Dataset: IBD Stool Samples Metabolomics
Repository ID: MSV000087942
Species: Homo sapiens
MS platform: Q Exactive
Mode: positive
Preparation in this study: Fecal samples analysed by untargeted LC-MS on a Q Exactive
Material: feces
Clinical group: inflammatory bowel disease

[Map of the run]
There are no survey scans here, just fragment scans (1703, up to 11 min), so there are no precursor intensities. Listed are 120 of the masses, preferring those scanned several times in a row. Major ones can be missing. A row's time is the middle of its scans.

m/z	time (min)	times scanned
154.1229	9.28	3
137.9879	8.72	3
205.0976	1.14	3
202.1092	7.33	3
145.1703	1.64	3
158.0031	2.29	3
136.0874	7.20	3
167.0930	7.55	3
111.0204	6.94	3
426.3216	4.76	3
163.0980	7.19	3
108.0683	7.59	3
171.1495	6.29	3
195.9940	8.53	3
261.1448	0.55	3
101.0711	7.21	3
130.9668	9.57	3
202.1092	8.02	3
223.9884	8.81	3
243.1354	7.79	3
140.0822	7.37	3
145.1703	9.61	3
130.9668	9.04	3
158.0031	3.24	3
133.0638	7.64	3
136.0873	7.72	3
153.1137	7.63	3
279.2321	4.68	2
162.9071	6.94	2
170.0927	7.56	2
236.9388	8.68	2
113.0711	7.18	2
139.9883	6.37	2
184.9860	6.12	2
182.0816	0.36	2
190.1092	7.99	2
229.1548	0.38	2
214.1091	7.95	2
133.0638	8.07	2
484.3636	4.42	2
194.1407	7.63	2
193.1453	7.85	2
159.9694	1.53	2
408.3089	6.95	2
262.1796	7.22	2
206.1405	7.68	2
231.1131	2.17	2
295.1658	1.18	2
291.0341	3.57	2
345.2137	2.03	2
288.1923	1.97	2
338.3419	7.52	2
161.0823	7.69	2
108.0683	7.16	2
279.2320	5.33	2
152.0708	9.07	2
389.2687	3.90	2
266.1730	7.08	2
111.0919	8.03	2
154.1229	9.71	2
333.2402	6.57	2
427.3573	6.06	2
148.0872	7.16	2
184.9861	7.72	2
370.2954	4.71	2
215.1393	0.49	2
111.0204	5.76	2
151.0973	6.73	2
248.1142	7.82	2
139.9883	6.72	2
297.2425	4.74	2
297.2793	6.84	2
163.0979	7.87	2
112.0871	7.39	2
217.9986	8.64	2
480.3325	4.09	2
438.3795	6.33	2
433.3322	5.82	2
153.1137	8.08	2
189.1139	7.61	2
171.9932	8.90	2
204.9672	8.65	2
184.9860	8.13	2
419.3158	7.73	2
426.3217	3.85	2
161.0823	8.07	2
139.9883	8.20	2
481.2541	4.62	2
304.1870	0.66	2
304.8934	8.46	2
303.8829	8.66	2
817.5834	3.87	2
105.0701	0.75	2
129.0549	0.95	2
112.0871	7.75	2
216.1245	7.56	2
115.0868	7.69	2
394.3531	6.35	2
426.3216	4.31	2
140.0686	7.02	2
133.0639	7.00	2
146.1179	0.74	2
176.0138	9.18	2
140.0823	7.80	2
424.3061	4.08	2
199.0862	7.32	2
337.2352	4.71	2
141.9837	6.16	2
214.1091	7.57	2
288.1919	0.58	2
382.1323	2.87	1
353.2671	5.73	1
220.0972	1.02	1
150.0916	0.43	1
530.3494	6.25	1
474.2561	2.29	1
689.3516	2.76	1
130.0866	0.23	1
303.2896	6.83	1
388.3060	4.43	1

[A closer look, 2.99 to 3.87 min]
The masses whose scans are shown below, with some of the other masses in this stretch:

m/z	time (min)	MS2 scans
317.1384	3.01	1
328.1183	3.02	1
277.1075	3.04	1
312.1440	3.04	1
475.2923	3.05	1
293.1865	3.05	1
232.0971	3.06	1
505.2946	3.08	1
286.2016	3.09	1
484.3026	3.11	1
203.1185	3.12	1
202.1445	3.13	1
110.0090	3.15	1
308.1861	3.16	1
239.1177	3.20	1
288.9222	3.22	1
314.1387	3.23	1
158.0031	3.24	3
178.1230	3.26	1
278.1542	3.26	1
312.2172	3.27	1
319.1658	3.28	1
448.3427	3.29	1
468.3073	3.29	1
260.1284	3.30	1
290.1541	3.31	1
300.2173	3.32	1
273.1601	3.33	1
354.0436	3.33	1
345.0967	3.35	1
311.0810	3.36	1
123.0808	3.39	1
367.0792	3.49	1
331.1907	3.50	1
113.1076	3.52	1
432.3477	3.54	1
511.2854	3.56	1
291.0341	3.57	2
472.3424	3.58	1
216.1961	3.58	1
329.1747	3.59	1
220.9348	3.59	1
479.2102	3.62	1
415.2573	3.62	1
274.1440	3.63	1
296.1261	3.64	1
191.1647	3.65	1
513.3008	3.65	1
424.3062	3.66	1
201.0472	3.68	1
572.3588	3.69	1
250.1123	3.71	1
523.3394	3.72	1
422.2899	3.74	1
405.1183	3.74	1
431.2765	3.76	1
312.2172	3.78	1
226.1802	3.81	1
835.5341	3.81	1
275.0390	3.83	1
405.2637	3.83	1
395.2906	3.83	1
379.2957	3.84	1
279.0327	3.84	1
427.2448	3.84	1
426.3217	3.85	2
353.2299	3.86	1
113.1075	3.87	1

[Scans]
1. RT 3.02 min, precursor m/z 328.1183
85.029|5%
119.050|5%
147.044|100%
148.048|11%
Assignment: Composition C18H18NO5+; not identified further. Confidence 1.00.
Peaks:
  85.029 = C4H5O2+
  119.050 = C8H7O+
  147.044 = C9H7O2+ (loss of C9H11NO3)

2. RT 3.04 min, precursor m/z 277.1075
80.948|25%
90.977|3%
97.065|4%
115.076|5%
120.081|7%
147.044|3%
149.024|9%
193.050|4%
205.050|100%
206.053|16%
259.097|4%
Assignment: C15H17O5+; most likely C15H16O5 as [M+H]+. No structure assigned. Confidence 0.89. Class: Coumarins and derivatives.
Peaks:
  115.076 = C6H11O2+ (loss of C9H6O3)
  149.024 = C8H5O3+ (loss of C7H12O2)
  193.050 = C10H9O4+ (loss of C5H8O)
  205.050 = C11H9O4+ (loss of C4H8O)

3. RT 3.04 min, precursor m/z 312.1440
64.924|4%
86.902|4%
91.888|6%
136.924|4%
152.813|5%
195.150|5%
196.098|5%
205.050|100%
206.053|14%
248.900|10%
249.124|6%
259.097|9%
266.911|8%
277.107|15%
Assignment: C15H22NO6+; most likely C15H18O6 as [M+NH4]+. No structure assigned. Much of the strong signal is not assigned to this ion.

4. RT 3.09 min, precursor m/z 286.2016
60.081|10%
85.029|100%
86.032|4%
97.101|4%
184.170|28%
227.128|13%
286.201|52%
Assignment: CAR 8:1, C15H27NO4, [M+H]+; acylcarnitine by its class-specific fragments.
Peaks:
  60.081 = C3H10N+
  85.029 = C4H5O2+
  184.170 = C11H22NO+ (loss of C4H6O3)
  227.128 = C12H19O4+ (loss of C3H9N)
  286.201 = C15H28NO4+ (precursor)

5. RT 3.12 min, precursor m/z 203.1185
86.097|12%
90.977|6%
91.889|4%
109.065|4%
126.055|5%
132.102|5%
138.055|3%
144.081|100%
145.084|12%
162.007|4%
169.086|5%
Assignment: Ion formula probably C12H15N2O+. The call may need more than this one scan. Confidence 0.70.
Candidates for C12H14N2O [M+H]+, with the chance of each:
  N-Acetyltryptamine, CC(=O)NCCc1c[nH]c2ccccc12: 0.15
  other: 0.85
Peaks:
  109.065 = C7H9O+ (loss of C5H6N2)
  144.081 = C10H10N+ (loss of C2H5NO)

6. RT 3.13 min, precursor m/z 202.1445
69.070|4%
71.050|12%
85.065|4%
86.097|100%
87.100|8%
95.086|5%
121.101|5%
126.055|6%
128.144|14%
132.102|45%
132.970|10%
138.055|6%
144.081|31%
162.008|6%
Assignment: C10H20NO3+; most likely C10H19NO3 as [M+H]+. No structure assigned. Confidence 0.92. Class: Carboxylic acids and derivatives.
Peaks:
  69.070 = C5H9+ (loss of C5H11NO3)
  71.050 = C4H7O+ (loss of C6H13NO2)
  85.065 = C5H9O+ (loss of C5H11NO2)
  86.097 = C5H12N+ (loss of C5H8O3)
  95.086 = C7H11+ (loss of C3H9NO3)
  121.101 = C9H13+
  128.144 = C8H18N+ (loss of C2H2O3)
  132.102 = C6H14NO2+ (loss of C4H6O)

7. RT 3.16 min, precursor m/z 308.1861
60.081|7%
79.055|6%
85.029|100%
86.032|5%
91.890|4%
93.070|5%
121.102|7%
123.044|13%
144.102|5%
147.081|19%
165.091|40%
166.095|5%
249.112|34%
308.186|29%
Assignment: Composition C17H26NO4+; not identified further. Confidence 1.00.
Peaks:
  60.081 = C3H10N+
  79.055 = C6H7+
  85.029 = C4H5O2+
  93.070 = C7H9+
  121.102 = C9H13+ (loss of C8H13NO4)
  123.044 = C7H7O2+ (loss of C10H19NO2)
  144.102 = C7H14NO2+ (loss of C10H12O2)
  147.081 = C10H11O+ (loss of C7H15NO3)
  165.091 = C10H13O2+ (loss of C7H13NO2)
  249.112 = C14H17O4+ (loss of C3H9N)
  308.186 = C17H26NO4+ (precursor)

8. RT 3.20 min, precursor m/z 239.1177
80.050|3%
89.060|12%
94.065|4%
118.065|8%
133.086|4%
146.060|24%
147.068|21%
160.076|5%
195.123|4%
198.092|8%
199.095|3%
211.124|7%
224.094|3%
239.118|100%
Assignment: Composition C15H15N2O+; not identified further. Confidence 1.00.
Peaks:
  80.050 = C5H6N+ (loss of C10H9NO)
  94.065 = C6H8N+ (loss of C9H7NO)
  118.065 = C8H8N+ (loss of C7H7NO)
  146.060 = C9H8NO+ (loss of C6H7N)
  147.068 = C9H9NO+•
  160.076 = C10H10NO+ (loss of C5H5N)
  198.092 = C13H12NO+ (loss of C2H3N)
  211.124 = C14H15N2+ (loss of CO)
  224.094 = C14H12N2O+•
  239.118 = C15H15N2O+ (precursor)

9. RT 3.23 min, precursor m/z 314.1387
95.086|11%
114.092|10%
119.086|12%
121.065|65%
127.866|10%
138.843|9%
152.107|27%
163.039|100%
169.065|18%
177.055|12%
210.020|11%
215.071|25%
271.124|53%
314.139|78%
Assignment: C18H20NO4+; most likely C18H19NO4 as [M+H]+. No structure assigned. Confidence 0.98.
Candidates for C18H19NO4 [M+H]+, with the chance of each:
  O=C(C=Cc1ccc(O)c(O)c1)NCCCc1ccc(O)cc1 (in silico): 0.15
  N-Caffeoyl O-methyltyramine, COc1ccc(CCNC(=O)C=Cc2ccc(O)c(O)c2)cc1: 0.08
  other: 0.77
Peaks:
  95.086 = C7H11+
  114.092 = C6H12NO+
  119.086 = C9H11+ (loss of C9H9NO4)
  121.065 = C8H9O+ (loss of C10H11NO3)
  152.107 = C9H14NO+ (loss of C9H6O3)
  163.039 = C9H7O3+ (loss of C9H13NO)
  169.065 = C12H9O+ (loss of C6H11NO3)
  177.055 = C10H9O3+ (loss of C8H11NO)
  215.071 = C13H11O3+ (loss of C5H9NO)
  314.139 = C18H20NO4+ (precursor)

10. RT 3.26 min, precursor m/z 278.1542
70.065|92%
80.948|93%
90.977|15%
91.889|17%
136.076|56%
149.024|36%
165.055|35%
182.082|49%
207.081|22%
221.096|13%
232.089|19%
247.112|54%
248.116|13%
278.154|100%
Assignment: Composition C19H20NO+; not identified further. A better scan would help confirm this.

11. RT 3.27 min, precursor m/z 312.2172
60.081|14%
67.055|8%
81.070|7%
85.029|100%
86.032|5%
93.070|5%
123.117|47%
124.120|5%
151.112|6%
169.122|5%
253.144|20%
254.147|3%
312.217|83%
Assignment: CAR 10:2, C17H29NO4, [M+H]+; acylcarnitine by its class-specific fragments.
Peaks:
  60.081 = C3H10N+
  67.055 = C5H7+
  81.070 = C6H9+
  85.029 = C4H5O2+
  93.070 = C7H9+
  123.117 = C9H15+ (loss of C8H15NO4)
  151.112 = C10H15O+ (loss of C7H15NO3)
  169.122 = C10H17O2+ (loss of C7H13NO2)
  253.144 = C14H21O4+ (loss of C3H9N)
  312.217 = C17H30NO4+ (precursor)

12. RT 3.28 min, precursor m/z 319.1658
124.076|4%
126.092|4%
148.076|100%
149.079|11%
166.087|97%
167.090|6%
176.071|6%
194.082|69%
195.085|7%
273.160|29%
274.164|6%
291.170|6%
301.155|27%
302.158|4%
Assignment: C17H23N2O4+; most likely C17H22N2O4 as [M+H]+. No structure assigned. Confidence 0.95.
Peaks:
  148.076 = C9H10NO+ (loss of C8H13NO3)
  166.087 = C9H12NO2+ (loss of C8H11NO2)
  176.071 = C10H10NO2+ (loss of C7H13NO2)
  194.082 = C10H12NO3+ (loss of C7H11NO)
  273.160 = C16H21N2O2+ (loss of CH2O2)
  291.170 = C16H23N2O3+ (loss of CO)
  301.155 = C17H21N2O3+ (loss of H2O)

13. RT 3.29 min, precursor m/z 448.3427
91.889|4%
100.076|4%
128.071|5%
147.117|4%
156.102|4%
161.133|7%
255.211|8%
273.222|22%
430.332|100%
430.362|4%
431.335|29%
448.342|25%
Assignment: Composition C27H46NO4+; not identified further. Confidence 1.00. Class: Steroids and steroid derivatives.
Peaks:
  128.071 = C6H10NO2+
  147.117 = C11H15+
  161.133 = C12H17+
  255.211 = C19H27+ (loss of C8H19NO4)
  273.222 = C19H29O+ (loss of C8H17NO3)
  430.332 = C27H44NO3+ (loss of H2O)
  448.342 = C27H46NO4+ (precursor)

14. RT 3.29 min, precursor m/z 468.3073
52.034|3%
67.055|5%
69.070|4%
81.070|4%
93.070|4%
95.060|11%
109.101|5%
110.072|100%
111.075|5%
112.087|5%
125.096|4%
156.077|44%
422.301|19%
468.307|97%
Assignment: C24H42N3O6+; most likely C24H41N3O6 as [M+H]+. No structure assigned. Confidence 0.94.
Peaks:
  67.055 = C5H7+
  69.070 = C5H9+
  95.060 = C5H7N2+
  109.101 = C8H13+
  110.072 = C5H8N3+
  112.087 = C5H10N3+
  125.096 = C8H13O+
  156.077 = C6H10N3O2+
  422.301 = C23H40N3O4+ (loss of CH2O2)
  468.307 = C24H42N3O6+ (precursor)

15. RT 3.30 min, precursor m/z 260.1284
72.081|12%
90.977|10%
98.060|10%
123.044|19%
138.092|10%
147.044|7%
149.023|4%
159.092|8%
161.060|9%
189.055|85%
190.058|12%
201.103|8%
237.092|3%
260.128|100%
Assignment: C15H18NO3+; most likely C15H17NO3 as [M+H]+. No structure assigned. Confidence 0.94.
Candidates for C15H17NO3 [M+H]+, with the chance of each:
  O=C(C=CC=Cc1ccc(O)c(O)c1)N1CCCC1 (in silico): 0.17
  other: 0.83
Peaks:
  72.081 = C4H10N+ (loss of C11H8O3)
  98.060 = C5H8NO+ (loss of C10H10O2)
  123.044 = C7H7O2+ (loss of C8H11NO)
  138.092 = C8H12NO+ (loss of C7H6O2)
  147.044 = C9H7O2+ (loss of C6H11NO)
  149.023 = C8H5O3+ (loss of C7H13N)
  161.060 = C10H9O2+ (loss of C5H9NO)
  189.055 = C11H9O3+ (loss of C4H9N)
  260.128 = C15H18NO3+ (precursor)

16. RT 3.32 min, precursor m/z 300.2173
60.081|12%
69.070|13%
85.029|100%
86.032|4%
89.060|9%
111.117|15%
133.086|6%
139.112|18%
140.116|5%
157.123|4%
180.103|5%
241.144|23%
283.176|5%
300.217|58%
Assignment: Lipid: CAR 9:1 (C16H29NO4, [M+H]+).
Peaks:
  60.081 = C3H10N+
  69.070 = C5H9+
  85.029 = C4H5O2+
  111.117 = C8H15+ (loss of C8H15NO4)
  139.112 = C9H15O+ (loss of C7H15NO3)
  241.144 = C13H21O4+ (loss of C3H9N)
  300.217 = C16H30NO4+ (precursor)

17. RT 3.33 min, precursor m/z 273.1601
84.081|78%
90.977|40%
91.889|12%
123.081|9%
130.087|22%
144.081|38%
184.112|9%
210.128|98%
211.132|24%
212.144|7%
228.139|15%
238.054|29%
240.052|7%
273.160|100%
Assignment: C16H21N2O2+; most likely C16H20N2O2 as [M+H]+. No structure assigned. Confidence 0.90. Class: Carboxylic acids and derivatives.
Peaks:
  84.081 = C5H10N+ (loss of C11H11NO2)
  123.081 = C8H11O+ (loss of C8H10N2O)
  130.087 = C6H12NO2+ (loss of C10H9N)
  144.081 = C10H10N+ (loss of C6H11NO2)
  184.112 = C13H14N+ (loss of C3H7NO2)
  210.128 = C15H16N+ (loss of CH5NO2)
  212.144 = C15H18N+ (loss of CH3NO2)
  228.139 = C15H18NO+ (loss of CH3NO)
  273.160 = C16H21N2O2+ (precursor)

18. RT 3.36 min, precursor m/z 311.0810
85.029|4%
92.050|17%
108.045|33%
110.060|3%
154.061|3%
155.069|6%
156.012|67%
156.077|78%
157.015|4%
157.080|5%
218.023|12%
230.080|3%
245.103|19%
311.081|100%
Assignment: Level 2: Sulfadimethoxine | C12H14N4O4S | [M+H]+ | COc1cc(NS(=O)(=O)c2ccc(N)cc2)nc(OC)n1 Alternative with the same formula: Sulfadoxine (COc1ncnc(NS(=O)(=O)c2ccc(N)cc2)c1OC). (Benzene and substituted derivatives).
Peaks:
  92.050 = C6H6N+
  108.045 = C6H6NO+
  110.060 = C6H8NO+
  154.061 = C6H8N3O2+ (loss of C6H7NO2S)
  156.012 = C6H6NO2S+ (loss of C6H9N3O2)
  156.077 = C6H10N3O2+ (loss of C6H5NO2S)
  218.023 = C6H8N3O4S+ (loss of C6H7N)
  245.103 = C12H13N4O2+ (loss of H2O2S)
  311.081 = C12H15N4O4S+ (precursor)

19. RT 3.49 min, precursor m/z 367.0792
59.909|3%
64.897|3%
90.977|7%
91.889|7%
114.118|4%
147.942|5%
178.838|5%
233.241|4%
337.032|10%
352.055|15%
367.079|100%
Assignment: C18H16NaO7+; most likely C18H16O7 as [M+Na]+. No structure assigned.

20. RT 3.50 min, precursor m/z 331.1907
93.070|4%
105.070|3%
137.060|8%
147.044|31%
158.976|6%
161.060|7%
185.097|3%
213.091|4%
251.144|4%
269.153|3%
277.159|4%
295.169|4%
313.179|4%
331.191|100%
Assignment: Composition C20H27O4+; not identified further. Confidence 0.99.
Peaks:
  93.070 = C7H9+
  105.070 = C8H9+
  137.060 = C8H9O2+ (loss of C12H18O2)
  147.044 = C9H7O2+ (loss of C11H20O2)
  161.060 = C10H9O2+ (loss of C10H18O2)
  185.097 = C13H13O+ (loss of C7H14O3)
  213.091 = C14H13O2+ (loss of C6H14O2)
  251.144 = C18H19O+
  269.153 = C18H21O2+ (loss of C2H6O2)
  277.159 = C20H21O+ (loss of 3 H2O)
  295.169 = C20H23O2+ (loss of 2 H2O)
  331.191 = C20H27O4+ (precursor)

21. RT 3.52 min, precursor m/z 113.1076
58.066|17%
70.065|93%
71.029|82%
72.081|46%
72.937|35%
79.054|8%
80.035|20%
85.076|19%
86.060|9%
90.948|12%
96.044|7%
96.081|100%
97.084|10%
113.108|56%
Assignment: Composition C6H13N2+; not identified further. Confidence 1.00.
Peaks:
  58.066 = C3H8N+ (loss of C3H5N)
  70.065 = C4H8N+ (loss of C2H5N)
  72.081 = C4H10N+ (loss of C2H3N)
  85.076 = C4H9N2+ (loss of C2H4)
  96.081 = C6H10N+ (loss of NH3)
  113.108 = C6H13N2+ (precursor)

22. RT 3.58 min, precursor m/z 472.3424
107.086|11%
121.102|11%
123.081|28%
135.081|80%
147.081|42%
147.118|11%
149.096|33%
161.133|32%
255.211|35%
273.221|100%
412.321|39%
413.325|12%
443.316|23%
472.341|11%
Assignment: Composition C29H46NO4+; not identified further. Confidence 0.95.
Peaks:
  107.086 = C8H11+
  121.102 = C9H13+
  123.081 = C8H11O+
  135.081 = C9H11O+
  147.081 = C10H11O+
  147.118 = C11H15+
  149.096 = C10H13O+
  161.133 = C12H17+
  255.211 = C19H27+
  273.221 = C19H29O+ (loss of C10H17NO3)
  412.321 = C27H42NO2+ (loss of C2H4O2)
  443.316 = C28H43O4+ (loss of CH3N)
  472.341 = C29H46NO4+ (precursor)

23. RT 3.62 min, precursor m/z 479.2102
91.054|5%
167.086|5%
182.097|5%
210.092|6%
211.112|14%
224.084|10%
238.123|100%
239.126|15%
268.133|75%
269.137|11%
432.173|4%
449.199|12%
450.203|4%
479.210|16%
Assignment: C28H32ClN2O3+; most likely C28H31ClN2O3 as [M+H]+. No structure assigned. Confidence 0.99. Class: Benzene and substituted derivatives.
Peaks:
  91.054 = C7H7+
  167.086 = C13H11+
  182.097 = C13H12N+
  210.092 = C14H12NO+
  211.112 = C15H15O+
  224.084 = C12H15ClNO+
  238.123 = C16H16NO+
  268.133 = C17H18NO2+
  432.173 = C27H27ClNO2+ (loss of CH5NO)
  449.199 = C27H30ClN2O2+ (loss of CH2O)
  479.210 = C28H32ClN2O3+ (precursor)

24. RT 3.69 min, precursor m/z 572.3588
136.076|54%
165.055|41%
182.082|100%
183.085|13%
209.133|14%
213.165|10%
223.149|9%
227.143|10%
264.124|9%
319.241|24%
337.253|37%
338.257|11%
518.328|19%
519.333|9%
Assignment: Tentative: Tyr-CA (C33H49NO7, [M+H]+), CC(CCC(=O)NC(Cc1ccc(O)cc1)C(=O)O)C1CCC2C3C(O)CC4CC(O)CCC4(C)C3CC(O)C12C, or a close isomer. Ambiguous: Tyr-aMCA (CC(CCC(=O)NC(Cc1ccc(O)cc1)C(=O)O)C1CCC2C3C(O)C(O)C4CC(O)CCC4(C)C3CCC12C) fits too.
Peaks:
  136.076 = C8H10NO+
  165.055 = C9H9O3+
  182.082 = C9H12NO3+
  209.133 = C16H17+
  213.165 = C16H21+
  223.149 = C17H19+
  227.143 = C16H19O+
  264.124 = C14H18NO4+
  337.253 = C24H33O+
  518.328 = C33H44NO4+ (loss of 3 H2O)

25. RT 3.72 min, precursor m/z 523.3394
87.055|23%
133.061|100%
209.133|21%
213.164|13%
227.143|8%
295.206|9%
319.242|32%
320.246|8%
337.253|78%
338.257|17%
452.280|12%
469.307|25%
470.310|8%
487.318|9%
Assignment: Tentative: Asn-CA (C28H46N2O7, [M+H]+), CC(CCC(=O)NC(CC(N)=O)C(=O)O)C1CCC2C3C(O)CC4CC(O)CCC4(C)C3CC(O)C12C, or a close isomer.
Peaks:
  87.055 = C3H7N2O+
  133.061 = C4H9N2O3+
  209.133 = C16H17+
  213.164 = C16H21+
  227.143 = C16H19O+
  452.280 = C28H38NO4+
  469.307 = C28H41N2O4+ (loss of 3 H2O)
  487.318 = C28H43N2O5+ (loss of 2 H2O)

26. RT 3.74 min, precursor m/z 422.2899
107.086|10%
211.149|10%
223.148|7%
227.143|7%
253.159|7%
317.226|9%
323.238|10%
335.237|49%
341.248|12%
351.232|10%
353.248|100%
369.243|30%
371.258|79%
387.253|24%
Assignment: Formula only (level 4): C24H36O5, [M+NH4]+.
Peaks:
  107.086 = C8H11+
  211.149 = C16H19+
  223.148 = C17H19+
  227.143 = C16H19O+
  323.238 = C23H31O+
  341.248 = C23H33O2+
  351.232 = C24H31O2+
  369.243 = C24H33O3+ (loss of 2 H2O + NH3)
  387.253 = C24H35O4+ (loss of H2O + NH3)

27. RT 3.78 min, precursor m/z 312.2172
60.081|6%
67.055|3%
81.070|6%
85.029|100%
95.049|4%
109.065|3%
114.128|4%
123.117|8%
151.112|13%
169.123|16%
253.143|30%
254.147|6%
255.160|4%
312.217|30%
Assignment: CAR 10:2, C17H29NO4, [M+H]+; acylcarnitine by its class-specific fragments. The chain is known only by its carbons and double bonds.
Peaks:
  60.081 = C3H10N+
  81.070 = C6H9+
  85.029 = C4H5O2+
  95.049 = C6H7O+
  123.117 = C9H15+ (loss of C8H15NO4)
  151.112 = C10H15O+ (loss of C7H15NO3)
  169.123 = C10H17O2+ (loss of C7H13NO2)
  253.143 = C14H21O4+ (loss of C3H9N)
  312.217 = C17H30NO4+ (precursor)

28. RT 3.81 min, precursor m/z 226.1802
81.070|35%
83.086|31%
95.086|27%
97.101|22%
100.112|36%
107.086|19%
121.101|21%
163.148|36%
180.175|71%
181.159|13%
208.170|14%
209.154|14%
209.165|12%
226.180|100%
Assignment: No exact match. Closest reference: FA 13:1;O2 ([M+H-H2O]+ 227.1642), shifted by -0.9840 (+HN -O). (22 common, 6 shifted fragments) That gives C13H24NO2+. The scaffold is a hypothesis.
Peaks:
  81.070 = C6H9+ (loss of C7H15NO2)
  83.086 = C6H11+ (loss of C7H13NO2)
  95.086 = C7H11+ (loss of C6H13NO2)
  97.101 = C7H13+ (loss of C6H11NO2)
  107.086 = C8H11+ (loss of C5H13NO2)
  121.101 = C9H13+ (loss of C4H11NO2)
  163.148 = C12H19+ (loss of CH5NO2)
  180.175 = C12H22N+ (loss of CH2O2)
  181.159 = C12H21O+ (loss of CH3NO)
  226.180 = C13H24NO2+ (precursor)

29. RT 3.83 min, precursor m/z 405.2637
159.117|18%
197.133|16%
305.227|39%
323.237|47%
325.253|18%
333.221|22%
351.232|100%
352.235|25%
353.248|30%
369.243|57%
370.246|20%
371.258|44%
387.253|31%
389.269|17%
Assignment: Tentative: 3a-7,12-diketo-cholanic-acid (C24H36O5, [M+H]+), CC(CCC(=O)O)C1CCC2C3C(=O)CC4CC(O)CCC4(C)C3CC(=O)C12C, or a close isomer. Compound class: Lipids and lipid-like molecules / Steroids and steroid derivatives.
Peaks:
  159.117 = C12H15+
  197.133 = C15H17+
  305.227 = C23H29+
  323.237 = C23H31O+
  333.221 = C24H29O+
  351.232 = C24H31O2+ (loss of 3 H2O)
  369.243 = C24H33O3+ (loss of 2 H2O)
  387.253 = C24H35O4+ (loss of H2O)

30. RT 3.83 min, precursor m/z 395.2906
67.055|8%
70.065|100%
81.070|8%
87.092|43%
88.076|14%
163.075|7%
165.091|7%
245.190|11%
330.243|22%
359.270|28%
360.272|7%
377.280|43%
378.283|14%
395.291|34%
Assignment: C22H39N2O4+; most likely C22H38N2O4 as [M+H]+. No structure assigned. Confidence 0.83.
Peaks:
  67.055 = C5H7+
  70.065 = C4H8N+
  81.070 = C6H9+
  87.092 = C4H11N2+
  88.076 = C4H10NO+
  163.075 = C10H11O2+
  165.091 = C10H13O2+
  245.190 = C17H25O+ (loss of C5H14N2O3)
  330.243 = C21H32NO2+
  359.270 = C22H35N2O2+ (loss of 2 H2O)
  377.280 = C22H37N2O3+ (loss of H2O)
  395.291 = C22H39N2O4+ (precursor)

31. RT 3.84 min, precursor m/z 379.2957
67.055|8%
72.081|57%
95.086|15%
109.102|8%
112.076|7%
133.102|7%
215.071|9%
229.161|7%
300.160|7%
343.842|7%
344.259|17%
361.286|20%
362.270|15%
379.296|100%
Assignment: Composition C22H39N2O3+; not identified further. Confidence 0.99.
Peaks:
  67.055 = C5H7+
  72.081 = C4H10N+
  95.086 = C7H11+
  109.102 = C8H13+
  112.076 = C6H10NO+
  133.102 = C10H13+
  344.259 = C22H34NO2+ (loss of H2O + NH3)
  361.286 = C22H37N2O2+ (loss of H2O)
  362.270 = C22H36NO3+ (loss of NH3)
  379.296 = C22H39N2O3+ (precursor)

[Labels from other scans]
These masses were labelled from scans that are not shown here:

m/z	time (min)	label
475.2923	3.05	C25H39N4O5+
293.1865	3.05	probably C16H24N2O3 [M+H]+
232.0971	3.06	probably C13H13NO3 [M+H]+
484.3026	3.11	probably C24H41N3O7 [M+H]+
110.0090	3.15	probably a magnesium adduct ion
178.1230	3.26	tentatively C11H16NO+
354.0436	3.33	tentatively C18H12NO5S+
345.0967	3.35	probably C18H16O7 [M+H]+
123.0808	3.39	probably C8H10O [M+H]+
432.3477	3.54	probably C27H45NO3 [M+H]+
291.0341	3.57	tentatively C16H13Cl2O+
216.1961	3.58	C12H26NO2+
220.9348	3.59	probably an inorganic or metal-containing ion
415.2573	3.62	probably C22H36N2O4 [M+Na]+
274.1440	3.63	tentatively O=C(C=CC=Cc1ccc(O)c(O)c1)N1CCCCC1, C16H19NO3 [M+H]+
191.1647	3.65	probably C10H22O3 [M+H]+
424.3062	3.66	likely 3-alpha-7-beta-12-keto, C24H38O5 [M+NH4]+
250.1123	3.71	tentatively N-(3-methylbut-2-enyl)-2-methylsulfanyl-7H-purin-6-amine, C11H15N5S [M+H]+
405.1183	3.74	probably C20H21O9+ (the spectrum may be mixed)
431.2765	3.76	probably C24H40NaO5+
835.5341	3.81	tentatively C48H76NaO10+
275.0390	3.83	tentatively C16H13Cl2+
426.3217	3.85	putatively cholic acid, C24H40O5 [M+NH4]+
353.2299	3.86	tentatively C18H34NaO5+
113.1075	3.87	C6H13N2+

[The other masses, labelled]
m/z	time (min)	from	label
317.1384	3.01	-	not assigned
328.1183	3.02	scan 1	C18H18NO5+
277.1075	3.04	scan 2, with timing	probably [M+H-H2O]+ of the molecule that gives 312.1440 (C15H18O6)
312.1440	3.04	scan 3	probably C15H18O6 [M+NH4]+ (the spectrum may be mixed)
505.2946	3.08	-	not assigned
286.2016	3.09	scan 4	CAR 8:1, C15H27NO4 [M+H]+
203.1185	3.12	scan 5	tentatively C12H15N2O+
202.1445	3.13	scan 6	probably C10H19NO3 [M+H]+
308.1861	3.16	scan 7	C17H26NO4+
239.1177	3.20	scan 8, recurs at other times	C15H15N2O+ (perhaps background, or a peak's tail)
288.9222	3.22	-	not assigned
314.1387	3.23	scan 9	probably C18H19NO4 [M+H]+
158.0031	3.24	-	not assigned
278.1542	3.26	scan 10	probably C19H20NO+
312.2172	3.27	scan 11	CAR 10:2, C17H29NO4 [M+H]+
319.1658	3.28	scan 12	probably C17H22N2O4 [M+H]+
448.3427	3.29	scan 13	C27H46NO4+
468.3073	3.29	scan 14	probably C24H41N3O6 [M+H]+
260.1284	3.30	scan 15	probably C15H17NO3 [M+H]+
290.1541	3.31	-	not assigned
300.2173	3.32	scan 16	CAR 9:1, C16H29NO4 [M+H]+
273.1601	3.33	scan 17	probably C16H20N2O2 [M+H]+
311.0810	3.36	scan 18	putatively Sulfadimethoxine or an isomer, C12H14N4O4S [M+H]+, often an added standard
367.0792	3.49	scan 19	probably C18H16O7 [M+Na]+
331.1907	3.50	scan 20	C20H27O4+
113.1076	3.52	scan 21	C6H13N2+
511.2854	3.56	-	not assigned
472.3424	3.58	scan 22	C29H46NO4+
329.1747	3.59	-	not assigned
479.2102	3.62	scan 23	probably C28H31ClN2O3 [M+H]+
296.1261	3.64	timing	probably [M+Na]+ of the molecule that gives 274.1440 (tentatively O=C(C=CC=Cc1ccc(O)c(O)c1)N1CCCCC1)
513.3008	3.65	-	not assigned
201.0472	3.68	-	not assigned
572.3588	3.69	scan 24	tentatively Tyr-CA or an isomer, C33H49NO7 [M+H]+
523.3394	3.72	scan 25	tentatively Asn-CA or an isomer, C28H46N2O7 [M+H]+
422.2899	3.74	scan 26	probably C24H36O5 [M+NH4]+
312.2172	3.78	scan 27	CAR 10:2, C17H29NO4 [M+H]+
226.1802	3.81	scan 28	C13H24NO2+
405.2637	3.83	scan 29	tentatively 3a-7,12-diketo-cholanic-acid or an isomer, C24H36O5 [M+H]+
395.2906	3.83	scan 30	probably C22H38N2O4 [M+H]+
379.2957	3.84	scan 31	C22H39N2O3+
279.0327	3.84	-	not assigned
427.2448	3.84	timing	probably [M+Na]+ of the molecule that gives 405.2637 (tentatively 3a-7,12-diketo-cholanic-acid or an isomer)

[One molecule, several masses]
- At 3.04 min, 2 masses probably come from one molecule, C15H18O6: 312.1440 [M+NH4]+ and 277.1075 [M+H-H2O]+.
- At 3.63 min, 2 masses probably come from one molecule, tentatively O=C(C=CC=Cc1ccc(O)c(O)c1)N1CCCCC1 (C16H19NO3): 274.1440 [M+H]+ and 296.1261 [M+Na]+.
- At 3.83 min, 2 masses probably come from one molecule, tentatively 3a-7,12-diketo-cholanic-acid or an isomer (C24H36O5): 405.2637 [M+H]+ and 427.2448 [M+Na]+.